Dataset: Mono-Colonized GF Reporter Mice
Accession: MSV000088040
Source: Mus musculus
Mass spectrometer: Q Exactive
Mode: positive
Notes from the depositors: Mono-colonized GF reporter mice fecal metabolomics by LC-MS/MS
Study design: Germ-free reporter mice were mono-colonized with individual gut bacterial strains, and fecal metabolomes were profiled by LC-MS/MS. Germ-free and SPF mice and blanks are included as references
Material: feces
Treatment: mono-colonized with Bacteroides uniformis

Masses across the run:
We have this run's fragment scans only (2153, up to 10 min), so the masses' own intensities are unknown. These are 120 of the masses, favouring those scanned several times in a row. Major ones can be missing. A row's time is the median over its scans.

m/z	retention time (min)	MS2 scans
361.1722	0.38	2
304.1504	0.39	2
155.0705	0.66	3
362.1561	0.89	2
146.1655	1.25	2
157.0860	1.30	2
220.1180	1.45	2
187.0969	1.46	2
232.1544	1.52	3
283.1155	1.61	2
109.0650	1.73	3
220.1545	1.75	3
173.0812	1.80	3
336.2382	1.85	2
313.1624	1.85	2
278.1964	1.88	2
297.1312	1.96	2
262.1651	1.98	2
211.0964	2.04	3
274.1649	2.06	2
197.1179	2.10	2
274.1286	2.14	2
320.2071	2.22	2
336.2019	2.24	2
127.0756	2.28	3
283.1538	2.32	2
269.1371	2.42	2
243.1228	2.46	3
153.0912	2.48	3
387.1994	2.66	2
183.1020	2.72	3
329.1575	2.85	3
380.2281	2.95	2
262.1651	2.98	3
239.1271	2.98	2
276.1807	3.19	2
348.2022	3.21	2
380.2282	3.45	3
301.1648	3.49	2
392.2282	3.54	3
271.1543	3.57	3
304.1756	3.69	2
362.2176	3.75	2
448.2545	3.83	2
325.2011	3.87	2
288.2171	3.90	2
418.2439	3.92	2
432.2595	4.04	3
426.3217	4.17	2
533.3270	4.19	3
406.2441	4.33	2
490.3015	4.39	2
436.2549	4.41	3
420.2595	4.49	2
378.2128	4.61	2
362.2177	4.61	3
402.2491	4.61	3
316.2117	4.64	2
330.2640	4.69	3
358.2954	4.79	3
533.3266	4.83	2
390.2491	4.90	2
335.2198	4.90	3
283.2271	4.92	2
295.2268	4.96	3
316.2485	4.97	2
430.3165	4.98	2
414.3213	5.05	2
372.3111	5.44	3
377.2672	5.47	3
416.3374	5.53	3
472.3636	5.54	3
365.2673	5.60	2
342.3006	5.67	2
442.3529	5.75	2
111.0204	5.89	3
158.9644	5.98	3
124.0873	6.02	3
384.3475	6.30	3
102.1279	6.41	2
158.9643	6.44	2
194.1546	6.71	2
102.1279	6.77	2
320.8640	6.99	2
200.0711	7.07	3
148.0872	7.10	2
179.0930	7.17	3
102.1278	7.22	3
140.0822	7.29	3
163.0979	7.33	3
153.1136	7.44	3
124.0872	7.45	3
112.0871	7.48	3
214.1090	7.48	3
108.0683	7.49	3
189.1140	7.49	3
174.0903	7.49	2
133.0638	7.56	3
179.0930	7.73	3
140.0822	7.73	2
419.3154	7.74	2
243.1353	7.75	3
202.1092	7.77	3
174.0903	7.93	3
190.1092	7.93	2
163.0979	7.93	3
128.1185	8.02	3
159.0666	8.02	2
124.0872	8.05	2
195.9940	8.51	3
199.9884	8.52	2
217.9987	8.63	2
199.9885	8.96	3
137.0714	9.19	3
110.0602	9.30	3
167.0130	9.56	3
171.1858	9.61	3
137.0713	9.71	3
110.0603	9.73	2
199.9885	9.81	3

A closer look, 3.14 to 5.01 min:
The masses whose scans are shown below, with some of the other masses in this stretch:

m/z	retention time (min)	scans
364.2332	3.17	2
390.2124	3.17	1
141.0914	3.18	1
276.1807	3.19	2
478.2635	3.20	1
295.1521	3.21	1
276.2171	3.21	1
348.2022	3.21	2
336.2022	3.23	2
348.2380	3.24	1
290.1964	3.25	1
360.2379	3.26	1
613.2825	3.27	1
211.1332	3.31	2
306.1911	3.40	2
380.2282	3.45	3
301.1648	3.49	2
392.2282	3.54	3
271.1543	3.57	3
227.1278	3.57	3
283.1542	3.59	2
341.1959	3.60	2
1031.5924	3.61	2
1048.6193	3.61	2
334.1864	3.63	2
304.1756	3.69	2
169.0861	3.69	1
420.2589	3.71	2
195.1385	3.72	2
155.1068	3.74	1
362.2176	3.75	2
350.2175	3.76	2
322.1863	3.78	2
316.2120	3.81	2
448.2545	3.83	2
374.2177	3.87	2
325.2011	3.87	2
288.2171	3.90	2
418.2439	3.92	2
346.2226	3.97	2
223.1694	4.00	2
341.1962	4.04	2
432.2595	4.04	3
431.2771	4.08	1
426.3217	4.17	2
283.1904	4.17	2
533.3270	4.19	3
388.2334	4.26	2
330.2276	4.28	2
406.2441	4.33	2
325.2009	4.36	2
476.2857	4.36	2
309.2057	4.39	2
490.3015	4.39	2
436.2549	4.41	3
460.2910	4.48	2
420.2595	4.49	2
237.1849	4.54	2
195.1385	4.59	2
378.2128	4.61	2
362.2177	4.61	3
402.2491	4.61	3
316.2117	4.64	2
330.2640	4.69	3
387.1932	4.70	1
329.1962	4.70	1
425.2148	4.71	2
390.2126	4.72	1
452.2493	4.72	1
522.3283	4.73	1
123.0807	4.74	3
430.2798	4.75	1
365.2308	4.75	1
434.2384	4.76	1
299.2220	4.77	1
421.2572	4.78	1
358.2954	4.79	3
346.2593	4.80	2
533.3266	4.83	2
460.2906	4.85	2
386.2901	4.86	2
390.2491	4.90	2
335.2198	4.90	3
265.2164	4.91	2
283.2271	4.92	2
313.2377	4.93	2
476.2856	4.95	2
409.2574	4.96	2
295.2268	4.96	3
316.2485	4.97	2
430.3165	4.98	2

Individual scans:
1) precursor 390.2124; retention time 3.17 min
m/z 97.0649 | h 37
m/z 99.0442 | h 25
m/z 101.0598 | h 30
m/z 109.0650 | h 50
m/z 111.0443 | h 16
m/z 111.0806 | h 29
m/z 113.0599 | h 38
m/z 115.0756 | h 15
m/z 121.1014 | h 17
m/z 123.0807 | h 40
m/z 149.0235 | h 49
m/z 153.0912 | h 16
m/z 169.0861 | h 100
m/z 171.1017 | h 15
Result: Ion C18H32NO8+, likely [M+NH4]+ of C18H28O8; structure open. (p = 0.85).
Peaks:
- 97.0649 C6H9O+
- 99.0442 C5H7O2+
- 101.0598 C5H9O2+
- 109.0650 C7H9O+
- 111.0443 C6H7O2+
- 111.0806 C7H11O+
- 113.0599 C6H9O2+
- 115.0756 C6H11O2+
- 149.0235 C8H5O3+
- 153.0912 C9H13O2+
- 169.0861 C9H13O3+
- 171.1017 C9H15O3+

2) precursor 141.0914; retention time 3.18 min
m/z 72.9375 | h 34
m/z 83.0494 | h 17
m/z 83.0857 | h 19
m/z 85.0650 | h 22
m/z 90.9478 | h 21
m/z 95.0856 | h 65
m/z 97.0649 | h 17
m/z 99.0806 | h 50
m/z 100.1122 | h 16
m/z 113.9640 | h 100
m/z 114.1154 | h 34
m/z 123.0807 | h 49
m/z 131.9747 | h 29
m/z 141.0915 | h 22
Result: Precursor loses C2H2O to 99.0806, CH2O2 to 95.0856. Fragments with one fitting formula: 99.0806 C6H11O+, 97.0649 C6H9O+, 95.0856 C7H11+, 85.0650 C5H9O+, 83.0857 C6H11+, 83.0494 C5H7O+. Formula: undetermined. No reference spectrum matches.

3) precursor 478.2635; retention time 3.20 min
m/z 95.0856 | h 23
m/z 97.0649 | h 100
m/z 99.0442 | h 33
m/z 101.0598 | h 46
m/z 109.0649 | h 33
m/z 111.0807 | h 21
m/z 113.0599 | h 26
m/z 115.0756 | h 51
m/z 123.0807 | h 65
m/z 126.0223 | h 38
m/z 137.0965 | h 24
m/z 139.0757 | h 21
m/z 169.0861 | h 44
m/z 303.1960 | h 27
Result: Likely CC(CCC(=O)NCCS(=O)(=O)O)C1CCC2C3C(O)CC4CC(=O)CCC4(C)C3CC(O)C12C or a close isomer (C26H43NO7S, [M+H-2H2O]+). A better scan would help confirm this. (p = 0.74).
Peaks:
- 95.0856 C7H11+
- 97.0649 C6H9O+
- 99.0442 C5H7O2+
- 101.0598 C5H9O2+
- 109.0649 C7H9O+
- 111.0807 C7H11O+
- 113.0599 C6H9O2+
- 115.0756 C6H11O2+
- 126.0223 C2H8NO3S+
- 139.0757 C8H11O2+
- 169.0861 C9H13O3+
- 303.1960 C19H27O3+

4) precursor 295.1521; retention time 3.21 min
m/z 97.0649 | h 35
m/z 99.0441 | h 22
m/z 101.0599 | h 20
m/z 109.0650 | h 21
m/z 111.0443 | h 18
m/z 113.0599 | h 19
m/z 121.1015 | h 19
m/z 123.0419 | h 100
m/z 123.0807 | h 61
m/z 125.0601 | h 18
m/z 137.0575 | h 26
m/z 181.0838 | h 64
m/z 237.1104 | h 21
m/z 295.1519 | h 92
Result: Ion C14H24NaO5+, likely [M+Na]+ of C14H24O5; structure open. (p = 0.76).
Peaks:
- 97.0649 C6H9O+
- 99.0441 C5H7O2+
- 101.0599 C5H9O2+
- 109.0650 C7H9O+
- 111.0443 C6H7O2+
- 113.0599 C6H9O2+
- 123.0419 C5H8NaO2+
- 125.0601 C7H9O2+
- 137.0575 C6H10NaO2+
- 181.0838 C8H14NaO3+
- 237.1104 C11H18NaO4+ (C3H6O lost)
- 295.1519 precursor

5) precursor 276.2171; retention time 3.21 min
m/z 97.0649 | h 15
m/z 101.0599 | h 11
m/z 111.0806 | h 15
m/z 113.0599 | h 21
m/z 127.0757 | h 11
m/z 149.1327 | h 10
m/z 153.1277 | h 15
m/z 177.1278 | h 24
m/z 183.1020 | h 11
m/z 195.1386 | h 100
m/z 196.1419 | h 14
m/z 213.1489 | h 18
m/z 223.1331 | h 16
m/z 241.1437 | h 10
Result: Ion C14H30NO4+, likely [M+NH4]+ of C14H26O4; structure open. A better scan would help confirm this. (p = 0.73).
Peaks:
- 97.0649 C6H9O+
- 101.0599 C5H9O2+
- 111.0806 C7H11O+
- 113.0599 C6H9O2+
- 127.0757 C7H11O2+
- 149.1327 C11H17+
- 177.1278 C12H17O+
- 195.1386 C12H19O2+
- 213.1489 C12H21O3+

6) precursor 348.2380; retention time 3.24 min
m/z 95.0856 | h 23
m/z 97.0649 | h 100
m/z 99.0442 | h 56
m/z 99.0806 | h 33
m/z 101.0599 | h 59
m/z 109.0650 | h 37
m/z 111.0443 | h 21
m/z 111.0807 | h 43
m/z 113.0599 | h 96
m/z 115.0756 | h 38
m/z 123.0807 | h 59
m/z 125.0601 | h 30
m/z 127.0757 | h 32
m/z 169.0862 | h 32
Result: Tentative composition C17H34NO6+. A better scan would help confirm this. (p = 0.79).
Peaks:
- 95.0856 C7H11+
- 97.0649 C6H9O+
- 99.0442 C5H7O2+
- 99.0806 C6H11O+
- 101.0599 C5H9O2+
- 109.0650 C7H9O+
- 111.0443 C6H7O2+
- 111.0807 C7H11O+
- 113.0599 C6H9O2+
- 115.0756 C6H11O2+
- 125.0601 C7H9O2+
- 127.0757 C7H11O2+
- 169.0862 C9H13O3+

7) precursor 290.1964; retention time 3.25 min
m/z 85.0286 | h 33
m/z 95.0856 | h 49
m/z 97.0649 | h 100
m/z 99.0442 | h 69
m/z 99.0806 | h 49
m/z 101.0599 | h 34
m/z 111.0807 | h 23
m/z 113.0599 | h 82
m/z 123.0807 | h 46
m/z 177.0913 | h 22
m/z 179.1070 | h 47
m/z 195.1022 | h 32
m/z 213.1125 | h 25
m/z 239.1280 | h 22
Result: Ion C14H28NO5+, likely [M+NH4]+ of C14H24O5; structure open. (p = 0.88).
Peaks:
- 85.0286 C4H5O2+
- 95.0856 C7H11+
- 97.0649 C6H9O+
- 99.0442 C5H7O2+
- 99.0806 C6H11O+
- 101.0599 C5H9O2+
- 111.0807 C7H11O+
- 113.0599 C6H9O2+
- 177.0913 C11H13O2+
- 179.1070 C11H15O2+
- 195.1022 C11H15O3+
- 213.1125 C11H17O4+

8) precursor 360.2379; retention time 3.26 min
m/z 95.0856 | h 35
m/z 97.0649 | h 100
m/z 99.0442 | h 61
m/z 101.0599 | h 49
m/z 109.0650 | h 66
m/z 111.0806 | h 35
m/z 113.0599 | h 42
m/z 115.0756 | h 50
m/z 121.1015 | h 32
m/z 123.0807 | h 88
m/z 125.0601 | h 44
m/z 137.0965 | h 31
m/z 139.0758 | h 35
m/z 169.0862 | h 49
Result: Ion C18H34NO6+, likely [M+NH4]+ of C18H30O6; structure open. (p = 0.78).
Peaks:
- 95.0856 C7H11+
- 97.0649 C6H9O+
- 99.0442 C5H7O2+
- 101.0599 C5H9O2+
- 109.0650 C7H9O+
- 111.0806 C7H11O+
- 113.0599 C6H9O2+
- 115.0756 C6H11O2+
- 125.0601 C7H9O2+
- 139.0758 C8H11O2+
- 169.0862 C9H13O3+

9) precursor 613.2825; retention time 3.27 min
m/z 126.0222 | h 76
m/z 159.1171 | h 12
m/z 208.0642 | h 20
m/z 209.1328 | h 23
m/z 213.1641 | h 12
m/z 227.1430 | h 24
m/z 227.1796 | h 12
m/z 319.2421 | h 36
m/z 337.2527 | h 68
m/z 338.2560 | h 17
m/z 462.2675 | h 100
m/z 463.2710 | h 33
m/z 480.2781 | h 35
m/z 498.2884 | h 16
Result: The ion is C26H49N2O10S2+. (p = 0.99). Class: Steroids and steroid derivatives.
Peaks:
- 126.0222 C2H8NO3S+
- 159.1171 C12H15+
- 208.0642 C7H14NO4S+
- 213.1641 C16H21+
- 227.1430 C16H19O+
- 227.1796 C17H23+

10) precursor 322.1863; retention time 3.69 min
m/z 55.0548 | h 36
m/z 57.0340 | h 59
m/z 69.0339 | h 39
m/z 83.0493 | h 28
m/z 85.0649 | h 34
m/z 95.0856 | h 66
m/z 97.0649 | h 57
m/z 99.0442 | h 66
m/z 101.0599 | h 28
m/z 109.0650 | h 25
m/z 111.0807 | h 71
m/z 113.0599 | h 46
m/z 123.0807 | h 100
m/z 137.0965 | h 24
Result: Ion C14H28NO7+, likely [M+NH4]+ of C14H24O7; structure open. (p = 0.86).
Peaks:
- 55.0548 C4H7+
- 57.0340 C3H5O+
- 69.0339 C4H5O+
- 83.0493 C5H7O+
- 85.0649 C5H9O+
- 95.0856 C7H11+
- 97.0649 C6H9O+
- 99.0442 C5H7O2+
- 101.0599 C5H9O2+
- 109.0650 C7H9O+
- 111.0807 C7H11O+
- 113.0599 C6H9O2+

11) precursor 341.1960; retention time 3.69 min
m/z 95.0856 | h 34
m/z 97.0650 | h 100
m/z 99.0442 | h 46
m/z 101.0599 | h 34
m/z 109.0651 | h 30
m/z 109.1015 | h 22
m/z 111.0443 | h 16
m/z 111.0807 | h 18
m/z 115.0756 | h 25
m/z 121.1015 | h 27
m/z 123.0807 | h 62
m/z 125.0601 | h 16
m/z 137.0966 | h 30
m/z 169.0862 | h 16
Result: Tentative composition C18H29O6+. (p = 0.80).
Peaks:
- 95.0856 C7H11+
- 97.0650 C6H9O+
- 99.0442 C5H7O2+
- 101.0599 C5H9O2+
- 109.0651 C7H9O+
- 109.1015 C8H13+
- 111.0443 C6H7O2+
- 111.0807 C7H11O+
- 115.0756 C6H11O2+
- 125.0601 C7H9O2+
- 169.0862 C9H13O3+

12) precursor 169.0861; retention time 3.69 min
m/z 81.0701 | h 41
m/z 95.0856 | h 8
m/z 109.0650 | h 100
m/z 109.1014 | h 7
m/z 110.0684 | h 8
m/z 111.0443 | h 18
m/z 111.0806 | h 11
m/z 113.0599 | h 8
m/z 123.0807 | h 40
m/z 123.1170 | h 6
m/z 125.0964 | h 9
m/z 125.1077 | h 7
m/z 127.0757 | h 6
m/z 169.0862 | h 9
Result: The ion is C9H13O3+. (p = 1.00).
Peaks:
- 81.0701 C6H9+ (C3H4O3 lost)
- 95.0856 C7H11+ (C2H2O3 lost)
- 109.0650 C7H9O+ (C2H4O2 lost)
- 111.0443 C6H7O2+ (C3H6O lost)
- 111.0806 C7H11O+ (C2H2O2 lost)
- 113.0599 C6H9O2+ (C3H4O lost)
- 125.0964 C8H13O+ (CO2 lost)
- 127.0757 C7H11O2+ (C2H2O lost)
- 169.0862 precursor

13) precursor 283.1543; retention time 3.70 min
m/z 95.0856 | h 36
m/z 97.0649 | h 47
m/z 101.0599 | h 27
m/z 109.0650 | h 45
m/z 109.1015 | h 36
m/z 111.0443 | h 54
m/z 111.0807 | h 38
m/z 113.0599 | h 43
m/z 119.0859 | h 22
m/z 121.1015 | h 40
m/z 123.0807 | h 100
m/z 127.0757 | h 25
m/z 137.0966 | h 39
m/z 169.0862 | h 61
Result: The ion is C15H23O5+. (p = 0.99).
Peaks:
- 95.0856 C7H11+
- 97.0649 C6H9O+
- 101.0599 C5H9O2+
- 109.0650 C7H9O+
- 109.1015 C8H13+
- 111.0443 C6H7O2+
- 111.0807 C7H11O+
- 113.0599 C6H9O2+
- 119.0859 C9H11+
- 127.0757 C7H11O2+
- 169.0862 C9H13O3+

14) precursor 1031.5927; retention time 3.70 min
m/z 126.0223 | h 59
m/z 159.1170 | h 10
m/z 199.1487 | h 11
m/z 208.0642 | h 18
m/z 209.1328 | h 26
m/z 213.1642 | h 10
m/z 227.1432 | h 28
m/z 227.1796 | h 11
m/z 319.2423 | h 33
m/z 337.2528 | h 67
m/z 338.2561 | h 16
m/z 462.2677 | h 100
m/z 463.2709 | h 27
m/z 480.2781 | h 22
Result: The ion is C52H91N2O14S2+. (p = 1.00).
Peaks:
- 126.0223 C2H8NO3S+
- 159.1170 C12H15+
- 199.1487 C15H19+
- 208.0642 C7H14NO4S+
- 213.1642 C16H21+
- 227.1432 C16H19O+
- 227.1796 C17H23+
- 462.2677 C26H40NO4S+
- 480.2781 C26H42NO5S+

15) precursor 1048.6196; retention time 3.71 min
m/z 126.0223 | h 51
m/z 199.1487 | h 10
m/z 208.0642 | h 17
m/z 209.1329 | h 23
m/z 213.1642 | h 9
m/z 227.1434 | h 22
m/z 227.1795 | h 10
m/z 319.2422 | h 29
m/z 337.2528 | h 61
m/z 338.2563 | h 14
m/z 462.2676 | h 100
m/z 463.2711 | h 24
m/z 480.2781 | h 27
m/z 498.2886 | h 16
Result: Likely Taurocholic acid, CC(CCC(=O)NCCS(=O)(=O)O)C1CCC2C3C(O)CC4CC(O)CCC4(C)C3CC(O)C12C or a close isomer (C26H45NO7S, [2M+NH4]+). (p = 0.87). Class: Steroids and steroid derivatives. Another ion of the same compound would help confirm this.
Peaks:
- 126.0223 C2H8NO3S+
- 199.1487 C15H19+
- 208.0642 C7H14NO4S+
- 213.1642 C16H21+
- 227.1434 C16H19O+
- 227.1795 C17H23+
- 480.2781 C26H42NO5S+
- 498.2886 C26H44NO6S+

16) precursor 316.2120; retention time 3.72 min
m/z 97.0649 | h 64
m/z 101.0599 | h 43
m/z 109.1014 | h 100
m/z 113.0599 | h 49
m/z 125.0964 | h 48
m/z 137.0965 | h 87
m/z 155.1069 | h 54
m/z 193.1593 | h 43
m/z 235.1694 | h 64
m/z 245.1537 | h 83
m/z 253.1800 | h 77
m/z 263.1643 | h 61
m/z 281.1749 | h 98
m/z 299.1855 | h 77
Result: Ion C16H30NO5+, likely [M+NH4]+ of C16H26O5; structure open. (p = 0.98).
Peaks:
- 97.0649 C6H9O+
- 101.0599 C5H9O2+
- 109.1014 C8H13+
- 113.0599 C6H9O2+
- 125.0964 C8H13O+
- 155.1069 C9H15O2+
- 193.1593 C13H21O+
- 235.1694 C15H23O2+
- 245.1537 C16H21O2+
- 253.1800 C15H25O3+ (CH5NO2 lost)
- 263.1643 C16H23O3+ (2 H2O + NH3 lost)
- 281.1749 C16H25O4+ (H2O + NH3 lost)
- 299.1855 C16H27O5+ (NH3 lost)

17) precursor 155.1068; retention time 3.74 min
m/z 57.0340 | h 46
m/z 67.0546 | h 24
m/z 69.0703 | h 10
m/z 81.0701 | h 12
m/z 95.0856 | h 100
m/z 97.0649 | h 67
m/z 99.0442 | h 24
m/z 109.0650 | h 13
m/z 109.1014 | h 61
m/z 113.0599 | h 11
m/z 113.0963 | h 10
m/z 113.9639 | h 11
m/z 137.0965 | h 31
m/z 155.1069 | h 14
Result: The ion is C9H15O2+. (p = 1.00).
Peaks:
- 57.0340 C3H5O+ (C6H10O lost)
- 67.0546 C5H7+ (C4H8O2 lost)
- 69.0703 C5H9+ (C4H6O2 lost)
- 81.0701 C6H9+ (C3H6O2 lost)
- 95.0856 C7H11+ (C2H4O2 lost)
- 97.0649 C6H9O+ (C3H6O lost)
- 99.0442 C5H7O2+ (C4H8 lost)
- 109.0650 C7H9O+ (C2H6O lost)
- 109.1014 C8H13+ (CH2O2 lost)
- 113.0599 C6H9O2+ (C3H6 lost)
- 113.0963 C7H13O+ (C2H2O lost)
- 155.1069 precursor

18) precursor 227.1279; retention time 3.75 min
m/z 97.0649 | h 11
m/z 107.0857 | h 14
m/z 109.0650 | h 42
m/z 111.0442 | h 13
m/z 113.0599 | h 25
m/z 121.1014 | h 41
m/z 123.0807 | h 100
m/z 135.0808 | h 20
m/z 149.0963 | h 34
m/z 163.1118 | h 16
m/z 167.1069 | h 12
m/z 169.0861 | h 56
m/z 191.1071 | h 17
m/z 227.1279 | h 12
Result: The ion is C12H19O4+. (p = 1.00).
Peaks:
- 97.0649 C6H9O+
- 107.0857 C8H11+
- 109.0650 C7H9O+
- 111.0442 C6H7O2+
- 113.0599 C6H9O2+
- 135.0808 C9H11O+ (C3H8O3 lost)
- 149.0963 C10H13O+ (C2H6O3 lost)
- 163.1118 C11H15O+ (CH2O2 + H2O lost)
- 167.1069 C10H15O2+ (C2H4O2 lost)
- 169.0861 C9H13O3+ (C3H6O lost)
- 191.1071 C12H15O2+ (2 H2O lost)
- 227.1279 precursor

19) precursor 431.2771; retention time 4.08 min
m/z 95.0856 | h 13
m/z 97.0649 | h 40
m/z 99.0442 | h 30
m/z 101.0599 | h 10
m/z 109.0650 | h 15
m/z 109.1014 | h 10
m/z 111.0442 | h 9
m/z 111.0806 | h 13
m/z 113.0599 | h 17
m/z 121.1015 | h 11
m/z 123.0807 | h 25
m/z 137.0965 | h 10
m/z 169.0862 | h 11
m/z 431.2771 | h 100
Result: Tentative composition C21H39N2O7+. Another ion of the same compound would help confirm this. (p = 0.50).
Peaks:
- 95.0856 C7H11+
- 97.0649 C6H9O+
- 99.0442 C5H7O2+
- 101.0599 C5H9O2+
- 109.0650 C7H9O+
- 109.1014 C8H13+
- 111.0442 C6H7O2+
- 111.0806 C7H11O+
- 113.0599 C6H9O2+
- 169.0862 C9H13O3+
- 431.2771 precursor

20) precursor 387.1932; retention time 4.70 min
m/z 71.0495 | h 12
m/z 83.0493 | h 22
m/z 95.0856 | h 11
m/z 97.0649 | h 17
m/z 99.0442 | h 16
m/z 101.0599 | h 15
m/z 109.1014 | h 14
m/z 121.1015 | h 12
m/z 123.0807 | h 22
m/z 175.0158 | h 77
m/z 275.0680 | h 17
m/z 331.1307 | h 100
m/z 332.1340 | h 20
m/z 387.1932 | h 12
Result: Tentative composition C21H27N2O5+. A better scan would help confirm this.

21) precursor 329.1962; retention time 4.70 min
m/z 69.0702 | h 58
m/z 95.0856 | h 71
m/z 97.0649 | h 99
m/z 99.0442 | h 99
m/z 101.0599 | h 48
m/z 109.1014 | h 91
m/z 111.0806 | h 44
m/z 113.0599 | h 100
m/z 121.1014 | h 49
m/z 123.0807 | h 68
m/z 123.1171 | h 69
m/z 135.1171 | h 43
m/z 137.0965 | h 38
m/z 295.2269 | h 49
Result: Tentative composition C17H29O6+. (p = 0.80).
Peaks:
- 69.0702 C5H9+
- 95.0856 C7H11+
- 97.0649 C6H9O+
- 99.0442 C5H7O2+
- 101.0599 C5H9O2+
- 109.1014 C8H13+
- 111.0806 C7H11O+
- 113.0599 C6H9O2+
- 123.1171 C9H15+
- 135.1171 C10H15+

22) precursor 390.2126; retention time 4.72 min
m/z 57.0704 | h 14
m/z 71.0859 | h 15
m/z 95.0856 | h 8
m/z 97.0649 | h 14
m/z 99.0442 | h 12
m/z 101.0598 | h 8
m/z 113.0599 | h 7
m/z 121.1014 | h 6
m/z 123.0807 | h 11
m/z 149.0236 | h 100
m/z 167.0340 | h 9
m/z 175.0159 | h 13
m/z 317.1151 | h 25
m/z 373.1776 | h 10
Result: Tentative composition C18H32NO8+. This spectrum alone may not be enough to confirm it. (p = 0.63).
Peaks:
- 57.0704 C4H9+
- 71.0859 C5H11+
- 95.0856 C7H11+
- 97.0649 C6H9O+
- 99.0442 C5H7O2+
- 101.0598 C5H9O2+
- 113.0599 C6H9O2+
- 149.0236 C8H5O3+
- 167.0340 C8H7O4+

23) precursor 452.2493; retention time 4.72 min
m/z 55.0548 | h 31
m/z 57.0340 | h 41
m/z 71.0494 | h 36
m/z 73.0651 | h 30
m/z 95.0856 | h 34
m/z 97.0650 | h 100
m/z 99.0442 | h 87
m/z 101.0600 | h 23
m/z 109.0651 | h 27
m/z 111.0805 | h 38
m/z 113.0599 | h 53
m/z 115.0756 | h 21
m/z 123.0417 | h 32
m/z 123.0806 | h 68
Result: Candidate ion formulas, none certain: C20H38NO10+, score 0.88. The first would be C20H34O10 as [M+NH4]+. Under C20H38NO10+: fragments: 115.0756 C6H11O2+, 113.0599 C6H9O2+, 111.0805 C7H11O+, 109.0651 C7H9O+, 101.0600 C5H9O2+, 99.0442 C5H7O2+, 97.0650 C6H9O+, 95.0856 C7H11+, 73.0651 C4H9O+, 71.0494 C4H7O+, 57.0340 C3H5O+, 55.0548 C4H7+. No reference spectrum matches. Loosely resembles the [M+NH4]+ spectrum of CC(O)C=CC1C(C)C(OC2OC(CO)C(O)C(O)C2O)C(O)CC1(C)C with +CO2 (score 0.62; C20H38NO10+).

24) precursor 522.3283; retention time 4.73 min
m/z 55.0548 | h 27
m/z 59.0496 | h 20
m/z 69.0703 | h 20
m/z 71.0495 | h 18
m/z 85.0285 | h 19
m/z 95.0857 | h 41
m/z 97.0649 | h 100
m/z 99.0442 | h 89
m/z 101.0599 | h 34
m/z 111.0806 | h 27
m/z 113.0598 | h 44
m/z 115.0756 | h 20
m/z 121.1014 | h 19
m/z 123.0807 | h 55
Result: Tentative composition C25H48NO10+. Another ion of the same compound would help confirm this. (p = 0.68).
Peaks:
- 55.0548 C4H7+
- 59.0496 C3H7O+
- 69.0703 C5H9+
- 71.0495 C4H7O+
- 85.0285 C4H5O2+
- 95.0857 C7H11+
- 97.0649 C6H9O+
- 99.0442 C5H7O2+
- 101.0599 C5H9O2+
- 111.0806 C7H11O+
- 113.0598 C6H9O2+
- 115.0756 C6H11O2+

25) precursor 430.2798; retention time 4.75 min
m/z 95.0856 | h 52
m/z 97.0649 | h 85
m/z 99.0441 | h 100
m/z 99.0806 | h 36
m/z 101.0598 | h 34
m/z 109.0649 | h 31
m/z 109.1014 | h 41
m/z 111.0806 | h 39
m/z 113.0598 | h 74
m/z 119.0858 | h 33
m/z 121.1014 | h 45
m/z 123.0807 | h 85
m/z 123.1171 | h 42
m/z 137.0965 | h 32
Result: Tentative composition C22H40NO7+. (p = 0.80).
Peaks:
- 95.0856 C7H11+
- 97.0649 C6H9O+
- 99.0441 C5H7O2+
- 99.0806 C6H11O+
- 101.0598 C5H9O2+
- 109.0649 C7H9O+
- 109.1014 C8H13+
- 111.0806 C7H11O+
- 113.0598 C6H9O2+
- 119.0858 C9H11+
- 123.1171 C9H15+

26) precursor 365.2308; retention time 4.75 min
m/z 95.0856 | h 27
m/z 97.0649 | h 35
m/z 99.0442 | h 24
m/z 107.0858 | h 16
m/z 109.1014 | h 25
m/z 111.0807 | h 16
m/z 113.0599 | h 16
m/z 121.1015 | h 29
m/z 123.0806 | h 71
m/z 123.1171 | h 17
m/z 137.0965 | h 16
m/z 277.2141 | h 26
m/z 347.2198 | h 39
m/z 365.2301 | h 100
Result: Tentative composition C19H34NaO5+. (p = 0.53).
Possible structures for C19H34O5 [M+Na]+ (probability):
- CCC1OC(=O)CC(O)C(C)C(O)C(C)CCC(=O)C(C)CC1C 0.12
- CC1CCCOC(=O)CC(O)C(C)C(=O)C(C)C(O)C(C)CCC1 0.03
- CC1CCCC(O)CCCOC(=O)CC(O)C(C)(C)C(=O)C(C)C1 0.03
- none of these 0.82
Peaks:
- 95.0856 C7H11+
- 97.0649 C6H9O+
- 99.0442 C5H7O2+
- 107.0858 C8H11+
- 109.1014 C8H13+
- 111.0807 C7H11O+
- 113.0599 C6H9O2+
- 123.1171 C9H15+
- 277.2141 C16H30NaO2+ (C3H4O3 lost)
- 347.2198 C19H32NaO4+ (H2O lost)
- 365.2301 precursor

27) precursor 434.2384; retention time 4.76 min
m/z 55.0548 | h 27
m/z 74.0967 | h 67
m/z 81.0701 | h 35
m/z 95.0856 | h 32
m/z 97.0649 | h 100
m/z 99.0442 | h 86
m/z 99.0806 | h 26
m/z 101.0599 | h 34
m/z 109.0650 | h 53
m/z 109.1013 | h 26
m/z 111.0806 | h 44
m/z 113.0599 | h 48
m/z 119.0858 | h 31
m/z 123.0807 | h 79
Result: Tentative composition C20H36NO9+. (p = 0.62).
Peaks:
- 55.0548 C4H7+
- 81.0701 C6H9+
- 95.0856 C7H11+
- 97.0649 C6H9O+
- 99.0442 C5H7O2+
- 99.0806 C6H11O+
- 101.0599 C5H9O2+
- 109.0650 C7H9O+
- 109.1013 C8H13+
- 111.0806 C7H11O+
- 113.0599 C6H9O2+
- 119.0858 C9H11+

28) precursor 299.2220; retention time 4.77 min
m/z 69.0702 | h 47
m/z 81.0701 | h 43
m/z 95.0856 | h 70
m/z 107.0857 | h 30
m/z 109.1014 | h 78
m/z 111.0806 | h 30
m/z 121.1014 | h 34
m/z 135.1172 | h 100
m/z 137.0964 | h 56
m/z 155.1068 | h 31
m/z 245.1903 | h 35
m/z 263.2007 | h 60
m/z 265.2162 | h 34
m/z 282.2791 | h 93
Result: Ion C17H31O4+, likely [M+H]+ of C17H30O4; structure open. (p = 0.81).
Peaks:
- 69.0702 C5H9+
- 81.0701 C6H9+
- 95.0856 C7H11+
- 107.0857 C8H11+
- 109.1014 C8H13+
- 111.0806 C7H11O+
- 135.1172 C10H15+
- 155.1068 C9H15O2+
- 245.1903 C17H25O+ (3 H2O lost)
- 263.2007 C17H27O2+ (2 H2O lost)

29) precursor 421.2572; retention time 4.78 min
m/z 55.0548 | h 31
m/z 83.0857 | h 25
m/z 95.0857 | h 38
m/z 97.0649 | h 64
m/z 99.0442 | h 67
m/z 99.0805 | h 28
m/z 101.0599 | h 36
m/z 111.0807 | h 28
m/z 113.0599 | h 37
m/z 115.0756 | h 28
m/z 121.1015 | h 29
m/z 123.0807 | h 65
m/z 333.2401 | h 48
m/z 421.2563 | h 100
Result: Fragments with one fitting formula: 115.0756 C6H11O2+, 113.0599 C6H9O2+, 111.0807 C7H11O+, 101.0599 C5H9O2+, 99.0805 C6H11O+, 99.0442 C5H7O2+, 97.0649 C6H9O+, 95.0857 C7H11+, 83.0857 C6H11+, 55.0548 C4H7+. Formula: undetermined. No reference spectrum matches.

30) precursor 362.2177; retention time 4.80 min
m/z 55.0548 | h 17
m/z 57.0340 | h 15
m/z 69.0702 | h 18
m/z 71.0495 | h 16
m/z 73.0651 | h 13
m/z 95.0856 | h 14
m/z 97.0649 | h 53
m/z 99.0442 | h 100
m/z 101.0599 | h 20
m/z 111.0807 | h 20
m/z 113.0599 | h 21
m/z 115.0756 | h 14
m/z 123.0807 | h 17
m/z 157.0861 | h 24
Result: Ion C17H32NO7+, likely [M+NH4]+ of C17H28O7; structure open. (p = 0.85).
Peaks:
- 55.0548 C4H7+
- 57.0340 C3H5O+
- 69.0702 C5H9+
- 71.0495 C4H7O+
- 73.0651 C4H9O+
- 95.0856 C7H11+
- 97.0649 C6H9O+
- 99.0442 C5H7O2+
- 101.0599 C5H9O2+
- 111.0807 C7H11O+
- 113.0599 C6H9O2+
- 115.0756 C6H11O2+
- 157.0861 C8H13O3+

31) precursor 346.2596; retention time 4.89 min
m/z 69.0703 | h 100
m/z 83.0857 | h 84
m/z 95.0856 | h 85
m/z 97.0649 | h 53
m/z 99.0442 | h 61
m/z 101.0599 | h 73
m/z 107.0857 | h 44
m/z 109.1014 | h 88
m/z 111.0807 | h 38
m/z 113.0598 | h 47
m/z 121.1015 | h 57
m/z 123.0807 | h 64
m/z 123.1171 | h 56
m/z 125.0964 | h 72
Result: The ion is C18H36NO5+. (p = 0.92).
Peaks:
- 69.0703 C5H9+
- 83.0857 C6H11+
- 95.0856 C7H11+
- 97.0649 C6H9O+
- 99.0442 C5H7O2+
- 101.0599 C5H9O2+
- 107.0857 C8H11+
- 109.1014 C8H13+
- 111.0807 C7H11O+
- 113.0598 C6H9O2+
- 123.1171 C9H15+
- 125.0964 C8H13O+

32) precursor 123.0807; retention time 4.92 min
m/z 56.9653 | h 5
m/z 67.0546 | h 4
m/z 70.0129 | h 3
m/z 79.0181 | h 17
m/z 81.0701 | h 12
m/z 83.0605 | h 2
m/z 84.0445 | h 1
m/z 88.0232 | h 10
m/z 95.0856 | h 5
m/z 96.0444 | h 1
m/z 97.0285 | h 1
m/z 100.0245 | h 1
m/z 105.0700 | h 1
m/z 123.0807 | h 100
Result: Ion C8H11O+, likely [M+H]+ of C8H10O; structure open. (p = 0.97).
Peaks:
- 67.0546 C5H7+ (C3H4O lost)
- 79.0181 C5H3O+ (C3H8 lost)
- 81.0701 C6H9+ (C2H2O lost)
- 95.0856 C7H11+ (CO lost)
- 105.0700 C8H9+ (H2O lost)

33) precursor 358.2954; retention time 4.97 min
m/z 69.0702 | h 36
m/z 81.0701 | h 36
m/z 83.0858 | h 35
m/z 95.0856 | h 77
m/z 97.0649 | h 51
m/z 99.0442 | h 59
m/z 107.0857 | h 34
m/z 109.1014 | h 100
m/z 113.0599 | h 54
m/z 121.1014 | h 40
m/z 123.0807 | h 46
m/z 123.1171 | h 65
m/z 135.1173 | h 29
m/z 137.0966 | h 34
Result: The ion is C20H40NO4+. (p = 1.00).
Peaks:
- 69.0702 C5H9+
- 81.0701 C6H9+
- 83.0858 C6H11+
- 95.0856 C7H11+
- 97.0649 C6H9O+
- 99.0442 C5H7O2+
- 107.0857 C8H11+
- 109.1014 C8H13+
- 113.0599 C6H9O2+
- 123.1171 C9H15+
- 135.1173 C10H15+

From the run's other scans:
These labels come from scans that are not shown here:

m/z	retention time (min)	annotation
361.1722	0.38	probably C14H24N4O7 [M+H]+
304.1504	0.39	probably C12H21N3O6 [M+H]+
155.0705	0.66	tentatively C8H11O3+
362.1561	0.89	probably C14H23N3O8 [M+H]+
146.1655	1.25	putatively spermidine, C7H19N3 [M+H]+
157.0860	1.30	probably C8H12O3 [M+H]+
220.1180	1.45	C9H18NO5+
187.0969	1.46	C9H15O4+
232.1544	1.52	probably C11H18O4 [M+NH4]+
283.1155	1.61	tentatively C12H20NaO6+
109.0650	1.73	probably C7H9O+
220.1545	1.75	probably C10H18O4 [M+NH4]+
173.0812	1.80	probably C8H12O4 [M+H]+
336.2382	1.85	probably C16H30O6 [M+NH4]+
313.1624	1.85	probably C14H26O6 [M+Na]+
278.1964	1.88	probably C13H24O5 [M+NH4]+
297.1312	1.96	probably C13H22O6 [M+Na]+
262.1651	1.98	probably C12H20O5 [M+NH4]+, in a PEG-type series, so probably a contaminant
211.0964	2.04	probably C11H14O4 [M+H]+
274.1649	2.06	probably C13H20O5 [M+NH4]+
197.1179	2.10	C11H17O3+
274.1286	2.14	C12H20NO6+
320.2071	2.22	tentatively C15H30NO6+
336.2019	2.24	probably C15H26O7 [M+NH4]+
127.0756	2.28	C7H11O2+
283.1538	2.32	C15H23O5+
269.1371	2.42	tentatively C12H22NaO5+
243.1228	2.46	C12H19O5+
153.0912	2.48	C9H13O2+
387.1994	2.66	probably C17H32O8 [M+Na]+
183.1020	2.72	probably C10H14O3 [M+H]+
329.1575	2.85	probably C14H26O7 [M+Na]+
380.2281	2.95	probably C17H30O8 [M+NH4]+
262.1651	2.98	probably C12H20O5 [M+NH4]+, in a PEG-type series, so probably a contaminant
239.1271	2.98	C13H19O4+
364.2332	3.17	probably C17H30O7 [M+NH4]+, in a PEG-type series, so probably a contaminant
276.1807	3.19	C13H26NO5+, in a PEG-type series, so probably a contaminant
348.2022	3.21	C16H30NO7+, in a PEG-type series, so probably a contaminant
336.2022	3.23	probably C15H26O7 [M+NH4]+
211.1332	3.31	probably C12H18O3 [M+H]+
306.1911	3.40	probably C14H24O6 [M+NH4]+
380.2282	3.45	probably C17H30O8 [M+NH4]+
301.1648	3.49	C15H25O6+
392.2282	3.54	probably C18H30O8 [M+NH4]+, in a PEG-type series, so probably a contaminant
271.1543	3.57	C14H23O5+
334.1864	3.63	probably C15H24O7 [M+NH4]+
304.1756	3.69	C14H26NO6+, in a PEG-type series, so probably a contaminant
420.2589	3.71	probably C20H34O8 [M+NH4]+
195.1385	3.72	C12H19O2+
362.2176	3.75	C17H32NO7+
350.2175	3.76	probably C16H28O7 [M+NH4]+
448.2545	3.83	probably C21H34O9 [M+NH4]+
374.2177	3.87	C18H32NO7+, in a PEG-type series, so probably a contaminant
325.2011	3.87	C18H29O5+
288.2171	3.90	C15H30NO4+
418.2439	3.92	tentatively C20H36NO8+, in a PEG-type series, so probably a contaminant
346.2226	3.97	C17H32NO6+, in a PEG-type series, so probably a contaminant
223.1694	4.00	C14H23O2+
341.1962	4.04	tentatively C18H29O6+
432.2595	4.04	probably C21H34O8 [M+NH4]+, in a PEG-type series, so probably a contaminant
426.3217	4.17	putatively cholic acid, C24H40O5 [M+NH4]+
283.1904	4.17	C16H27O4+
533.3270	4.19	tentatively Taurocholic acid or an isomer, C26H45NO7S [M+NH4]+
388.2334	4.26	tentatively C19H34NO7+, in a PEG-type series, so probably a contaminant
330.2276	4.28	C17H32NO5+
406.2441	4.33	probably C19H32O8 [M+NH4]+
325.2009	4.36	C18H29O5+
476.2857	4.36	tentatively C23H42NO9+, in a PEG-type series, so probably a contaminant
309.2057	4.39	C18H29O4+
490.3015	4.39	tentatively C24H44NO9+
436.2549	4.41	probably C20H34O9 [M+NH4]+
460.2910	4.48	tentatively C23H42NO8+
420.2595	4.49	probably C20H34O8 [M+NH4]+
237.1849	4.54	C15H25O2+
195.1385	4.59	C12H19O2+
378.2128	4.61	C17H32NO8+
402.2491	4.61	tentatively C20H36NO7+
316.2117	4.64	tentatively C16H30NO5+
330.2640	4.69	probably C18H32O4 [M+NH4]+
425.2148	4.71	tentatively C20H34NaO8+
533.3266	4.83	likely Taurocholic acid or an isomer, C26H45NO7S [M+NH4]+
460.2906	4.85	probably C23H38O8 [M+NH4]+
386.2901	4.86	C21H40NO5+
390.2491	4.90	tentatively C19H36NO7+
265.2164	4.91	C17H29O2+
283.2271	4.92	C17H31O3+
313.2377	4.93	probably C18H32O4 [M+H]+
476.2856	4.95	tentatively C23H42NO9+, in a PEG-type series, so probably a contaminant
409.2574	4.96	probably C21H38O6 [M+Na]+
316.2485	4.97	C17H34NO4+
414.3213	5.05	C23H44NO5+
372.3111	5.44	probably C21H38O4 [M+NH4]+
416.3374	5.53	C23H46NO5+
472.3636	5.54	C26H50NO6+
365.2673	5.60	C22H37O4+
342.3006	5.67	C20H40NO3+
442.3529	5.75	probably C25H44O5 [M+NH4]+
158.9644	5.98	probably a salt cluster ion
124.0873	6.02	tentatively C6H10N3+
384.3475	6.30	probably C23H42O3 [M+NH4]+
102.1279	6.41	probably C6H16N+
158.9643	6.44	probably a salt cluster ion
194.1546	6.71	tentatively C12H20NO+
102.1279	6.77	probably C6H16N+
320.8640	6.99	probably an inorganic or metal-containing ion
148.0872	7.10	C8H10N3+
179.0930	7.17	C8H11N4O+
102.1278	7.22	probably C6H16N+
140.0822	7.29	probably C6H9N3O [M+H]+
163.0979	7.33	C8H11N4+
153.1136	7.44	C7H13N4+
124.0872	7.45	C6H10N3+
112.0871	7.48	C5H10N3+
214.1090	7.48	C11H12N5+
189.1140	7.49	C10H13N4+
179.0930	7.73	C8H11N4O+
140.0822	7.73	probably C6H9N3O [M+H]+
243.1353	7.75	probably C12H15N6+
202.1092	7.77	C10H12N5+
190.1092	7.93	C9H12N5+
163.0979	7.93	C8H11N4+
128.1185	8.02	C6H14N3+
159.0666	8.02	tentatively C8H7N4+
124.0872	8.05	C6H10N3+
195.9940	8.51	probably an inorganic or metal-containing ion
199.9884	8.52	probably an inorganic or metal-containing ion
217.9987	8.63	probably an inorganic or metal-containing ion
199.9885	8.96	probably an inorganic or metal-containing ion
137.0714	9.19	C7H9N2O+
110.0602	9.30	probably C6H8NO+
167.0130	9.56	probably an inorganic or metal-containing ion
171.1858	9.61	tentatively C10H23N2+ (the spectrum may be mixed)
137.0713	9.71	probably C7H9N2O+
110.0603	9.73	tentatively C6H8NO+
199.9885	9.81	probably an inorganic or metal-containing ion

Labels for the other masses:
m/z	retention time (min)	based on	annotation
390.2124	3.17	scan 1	probably C18H28O8 [M+NH4]+, in a PEG-type series, so probably a contaminant
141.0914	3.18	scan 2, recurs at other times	unknown (perhaps background, or a peak's tail)
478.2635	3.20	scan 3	likely CC(CCC(=O)NCCS(=O)(=O)O)C1CCC2C3C(O)CC4CC(=O)CCC4(C)C3CC(O)C12C or an isomer, C26H43NO7S [M+H-2H2O]+, though it lies in a PEG-type series
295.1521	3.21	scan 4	probably C14H24O5 [M+Na]+
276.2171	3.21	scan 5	probably C14H26O4 [M+NH4]+
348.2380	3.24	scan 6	tentatively C17H34NO6+
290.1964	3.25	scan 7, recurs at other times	probably C14H24O5 [M+NH4]+ (perhaps background, or a peak's tail)
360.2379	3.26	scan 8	probably C18H30O6 [M+NH4]+
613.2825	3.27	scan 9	C26H49N2O10S2+
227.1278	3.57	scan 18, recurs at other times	C12H19O4+ (perhaps background, or a peak's tail)
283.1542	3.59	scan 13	C15H23O5+
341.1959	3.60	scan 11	tentatively C18H29O6+
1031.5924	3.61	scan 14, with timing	probably [2M+H]+ of the molecule that gives 1048.6193 (likely Taurocholic acid or an isomer)
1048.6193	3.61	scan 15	likely Taurocholic acid or an isomer, C26H45NO7S [2M+NH4]+
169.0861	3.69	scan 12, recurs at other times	C9H13O3+ (perhaps background, or a peak's tail)
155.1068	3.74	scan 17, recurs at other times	C9H15O2+ (perhaps background, or a peak's tail)
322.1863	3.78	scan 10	probably C14H24O7 [M+NH4]+
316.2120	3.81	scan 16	probably C16H26O5 [M+NH4]+, in a PEG-type series, so probably a contaminant
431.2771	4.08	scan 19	tentatively C21H39N2O7+
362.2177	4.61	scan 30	probably C17H28O7 [M+NH4]+
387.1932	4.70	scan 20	tentatively C21H27N2O5+
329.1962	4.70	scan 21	tentatively C17H29O6+
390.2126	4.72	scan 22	tentatively C18H32NO8+
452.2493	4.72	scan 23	unknown
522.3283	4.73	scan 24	tentatively C25H48NO10+
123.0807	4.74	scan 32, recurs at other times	probably C8H10O [M+H]+ (perhaps background, or a peak's tail)
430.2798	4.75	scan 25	tentatively C22H40NO7+
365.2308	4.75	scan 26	tentatively C19H34NaO5+
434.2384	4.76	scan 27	tentatively C20H36NO9+
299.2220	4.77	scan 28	probably C17H30O4 [M+H]+
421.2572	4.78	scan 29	unknown
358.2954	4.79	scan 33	C20H40NO4+
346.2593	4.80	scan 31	C18H36NO5+
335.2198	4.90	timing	probably [M+Na]+ of the molecule that gives 313.2377 (C18H32O4)
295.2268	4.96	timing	probably [M+H-H2O]+ of the molecule that gives 313.2377 (C18H32O4)
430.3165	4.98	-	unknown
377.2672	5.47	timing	probably [M+Na]+ of the molecule that gives 372.3111 (C21H38O4)
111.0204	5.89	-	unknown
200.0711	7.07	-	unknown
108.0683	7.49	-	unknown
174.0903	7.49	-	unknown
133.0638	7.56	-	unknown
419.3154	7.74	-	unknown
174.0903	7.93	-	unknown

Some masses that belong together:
- At 3.61 min, 2 masses probably come from one molecule, likely Taurocholic acid or an isomer (C26H45NO7S): 1048.6193 [2M+NH4]+ and 1031.5924 [2M+H]+.
- At 4.93 min, 3 masses probably come from one molecule, C18H32O4: 313.2377 [M+H]+, 335.2198 [M+Na]+ and 295.2268 [M+H-H2O]+.
- At 5.44 min, 2 masses probably come from one molecule, C21H38O4: 372.3111 [M+NH4]+ and 377.2672 [M+Na]+.